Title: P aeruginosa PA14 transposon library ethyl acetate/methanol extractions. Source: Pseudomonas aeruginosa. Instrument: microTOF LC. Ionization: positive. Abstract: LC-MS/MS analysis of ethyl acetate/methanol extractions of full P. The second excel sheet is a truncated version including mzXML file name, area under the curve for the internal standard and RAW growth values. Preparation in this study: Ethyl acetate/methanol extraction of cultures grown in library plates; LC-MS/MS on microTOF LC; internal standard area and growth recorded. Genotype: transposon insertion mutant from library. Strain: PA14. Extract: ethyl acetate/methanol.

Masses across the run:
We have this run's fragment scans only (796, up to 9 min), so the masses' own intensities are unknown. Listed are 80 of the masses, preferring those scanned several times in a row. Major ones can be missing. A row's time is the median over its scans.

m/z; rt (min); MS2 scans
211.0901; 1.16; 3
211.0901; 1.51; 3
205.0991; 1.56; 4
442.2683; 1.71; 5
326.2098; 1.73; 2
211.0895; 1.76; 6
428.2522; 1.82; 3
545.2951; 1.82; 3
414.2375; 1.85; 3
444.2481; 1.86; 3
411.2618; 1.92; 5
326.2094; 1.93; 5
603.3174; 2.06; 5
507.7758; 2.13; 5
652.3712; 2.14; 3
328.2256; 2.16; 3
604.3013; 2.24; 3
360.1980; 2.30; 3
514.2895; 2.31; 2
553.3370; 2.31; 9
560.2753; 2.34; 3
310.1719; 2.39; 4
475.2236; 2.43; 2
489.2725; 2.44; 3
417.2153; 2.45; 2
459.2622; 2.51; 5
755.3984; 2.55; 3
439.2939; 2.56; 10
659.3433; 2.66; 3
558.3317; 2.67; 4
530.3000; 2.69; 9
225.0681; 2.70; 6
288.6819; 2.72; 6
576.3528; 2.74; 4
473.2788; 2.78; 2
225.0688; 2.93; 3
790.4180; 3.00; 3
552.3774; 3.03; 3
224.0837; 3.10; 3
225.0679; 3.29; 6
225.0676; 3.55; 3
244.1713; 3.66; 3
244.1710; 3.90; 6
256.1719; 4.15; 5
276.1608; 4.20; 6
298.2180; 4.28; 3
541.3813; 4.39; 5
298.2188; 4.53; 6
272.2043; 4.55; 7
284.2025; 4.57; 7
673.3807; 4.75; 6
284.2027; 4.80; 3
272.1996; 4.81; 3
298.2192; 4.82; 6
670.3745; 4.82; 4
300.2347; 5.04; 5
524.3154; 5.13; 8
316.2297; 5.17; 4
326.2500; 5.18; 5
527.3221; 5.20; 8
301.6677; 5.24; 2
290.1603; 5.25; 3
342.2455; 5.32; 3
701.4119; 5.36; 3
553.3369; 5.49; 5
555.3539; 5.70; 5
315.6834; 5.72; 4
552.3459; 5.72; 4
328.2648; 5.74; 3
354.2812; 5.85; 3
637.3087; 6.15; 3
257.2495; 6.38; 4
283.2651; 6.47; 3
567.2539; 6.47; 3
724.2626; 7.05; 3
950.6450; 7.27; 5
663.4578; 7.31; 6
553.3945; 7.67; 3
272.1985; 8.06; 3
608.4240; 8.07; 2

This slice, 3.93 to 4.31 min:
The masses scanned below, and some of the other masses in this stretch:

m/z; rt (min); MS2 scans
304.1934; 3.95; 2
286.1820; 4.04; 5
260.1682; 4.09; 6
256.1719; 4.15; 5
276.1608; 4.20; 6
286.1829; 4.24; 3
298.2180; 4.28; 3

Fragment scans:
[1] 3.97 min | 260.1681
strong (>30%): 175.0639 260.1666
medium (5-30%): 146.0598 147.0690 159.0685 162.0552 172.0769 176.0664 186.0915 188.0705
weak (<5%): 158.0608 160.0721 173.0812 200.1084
Reads as calcium adduct ion (CaC15H26N+). Estimated probability 0.70.

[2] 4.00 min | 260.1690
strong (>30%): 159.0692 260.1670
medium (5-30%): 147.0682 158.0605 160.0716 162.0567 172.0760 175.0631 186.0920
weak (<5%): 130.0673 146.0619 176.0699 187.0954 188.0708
Reads as calcium adduct ion (CaC15H26N+). Estimated probability 0.70.

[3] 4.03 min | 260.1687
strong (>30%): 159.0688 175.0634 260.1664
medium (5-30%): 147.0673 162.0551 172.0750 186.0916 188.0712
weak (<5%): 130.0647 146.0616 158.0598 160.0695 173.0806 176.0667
Reads as calcium adduct ion (CaC15H26N+). Estimated probability 0.70.

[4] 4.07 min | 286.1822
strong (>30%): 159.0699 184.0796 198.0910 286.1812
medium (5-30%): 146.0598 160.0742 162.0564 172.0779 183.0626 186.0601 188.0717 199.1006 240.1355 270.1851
[M+H]+ of C18H23NO2; best candidate, uncertain: 1-hydroxy-2-(non-1-en-1-yl)quinolin-4-one, CCCCCCCC=Cc1cc(=O)c2ccccc2n1O.

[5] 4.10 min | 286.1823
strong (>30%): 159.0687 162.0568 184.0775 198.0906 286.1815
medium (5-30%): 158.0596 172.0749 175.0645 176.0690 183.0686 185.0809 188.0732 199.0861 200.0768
[M+H]+ of C18H23NO2; best candidate, uncertain: 1-hydroxy-2-(non-1-en-1-yl)quinolin-4-one, CCCCCCCC=Cc1cc(=O)c2ccccc2n1O. Estimated probability 0.55. Class: Quinolines and derivatives.
Annotated peaks: 158.0596 C10H8NO+; 162.0568 C9H8NO2+; 172.0749 C11H10NO+; 184.0775 C12H10NO+; 198.0906 C13H12NO+ loss of C5H12O; 286.1815 C18H24NO2+ precursor
Candidates for C18H23NO2 [M+H]+, with the chance of each: 1-hydroxy-2-(non-1-en-1-yl)quinolin-4-one, CCCCCCCC=Cc1cc(=O)c2ccccc2n1O (0.55); CCCCCC=CCc1c(C)c(O)c2ccccc2[n+]1[O-] (0.17); none of these (0.28)

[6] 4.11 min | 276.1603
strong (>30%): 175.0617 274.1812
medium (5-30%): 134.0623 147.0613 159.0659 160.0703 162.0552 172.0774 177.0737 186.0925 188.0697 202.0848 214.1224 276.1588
Composition C16H22NO3+; not identified further. A better scan would help confirm this. Some main peaks are unassigned, so the spectrum may be mixed.

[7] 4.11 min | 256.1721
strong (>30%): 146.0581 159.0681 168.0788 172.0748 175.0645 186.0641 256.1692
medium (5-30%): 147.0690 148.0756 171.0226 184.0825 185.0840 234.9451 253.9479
Ion formula probably C17H22NO+. Estimated probability 0.87. Class: Quinolines and derivatives. A better scan would help confirm this.
Annotated peaks: 146.0581 C9H8NO+; 148.0756 C9H10NO+; 168.0788 C12H10N+ loss of C5H12O; 172.0748 C11H10NO+ loss of C6H12; 256.1692 C17H22NO+ precursor

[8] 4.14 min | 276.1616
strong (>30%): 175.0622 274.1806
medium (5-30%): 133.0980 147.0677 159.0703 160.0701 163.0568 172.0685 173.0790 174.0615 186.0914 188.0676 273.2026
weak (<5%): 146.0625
Likely formula C16H21NO3 ([M+H]+, ion C16H22NO3+). Some main peaks are unassigned, so the spectrum may be mixed.

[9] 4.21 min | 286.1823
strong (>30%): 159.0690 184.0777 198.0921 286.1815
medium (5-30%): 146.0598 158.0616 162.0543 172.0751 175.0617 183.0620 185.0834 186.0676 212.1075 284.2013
[M+H]+ of C18H23NO2; best candidate, uncertain: 1-hydroxy-2-(non-1-en-1-yl)quinolin-4-one, CCCCCCCC=Cc1cc(=O)c2ccccc2n1O. Estimated probability 0.56. Class: Quinolines and derivatives.
Annotated peaks: 146.0598 C9H8NO+; 158.0616 C10H8NO+; 162.0543 C9H8NO2+; 172.0751 C11H10NO+; 184.0777 C12H10NO+; 198.0921 C13H12NO+ loss of C5H12O; 212.1075 C14H14NO+ loss of C4H10O; 286.1815 C18H24NO2+ precursor
Candidates for C18H23NO2 [M+H]+, with the chance of each: 1-hydroxy-2-(non-1-en-1-yl)quinolin-4-one, CCCCCCCC=Cc1cc(=O)c2ccccc2n1O (0.56); CCCCCC=CCc1c(C)c(O)c2ccccc2[n+]1[O-] (0.17); none of these (0.27)

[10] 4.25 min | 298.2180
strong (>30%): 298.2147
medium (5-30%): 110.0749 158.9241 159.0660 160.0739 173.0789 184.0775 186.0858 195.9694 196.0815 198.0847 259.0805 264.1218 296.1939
Composition C20H28NO+; not identified further. A better scan would help confirm this.

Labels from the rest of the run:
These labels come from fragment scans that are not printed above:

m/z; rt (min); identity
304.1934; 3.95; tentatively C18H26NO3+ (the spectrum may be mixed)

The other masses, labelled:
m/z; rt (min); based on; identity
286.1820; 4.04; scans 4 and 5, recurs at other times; tentatively 1-hydroxy-2-(non-1-en-1-yl)quinolin-4-one, C18H23NO2 [M+H]+ (perhaps background, or a peak's tail)
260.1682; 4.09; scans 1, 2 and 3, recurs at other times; probably a calcium adduct ion (perhaps background, or a peak's tail)
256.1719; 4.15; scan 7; tentatively C17H22NO+
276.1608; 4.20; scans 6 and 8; probably C16H21NO3 [M+H]+ (the spectrum may be mixed)
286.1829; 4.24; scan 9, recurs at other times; tentatively 1-hydroxy-2-(non-1-en-1-yl)quinolin-4-one, C18H23NO2 [M+H]+ (perhaps background, or a peak's tail)
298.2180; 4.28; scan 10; probably C20H28NO+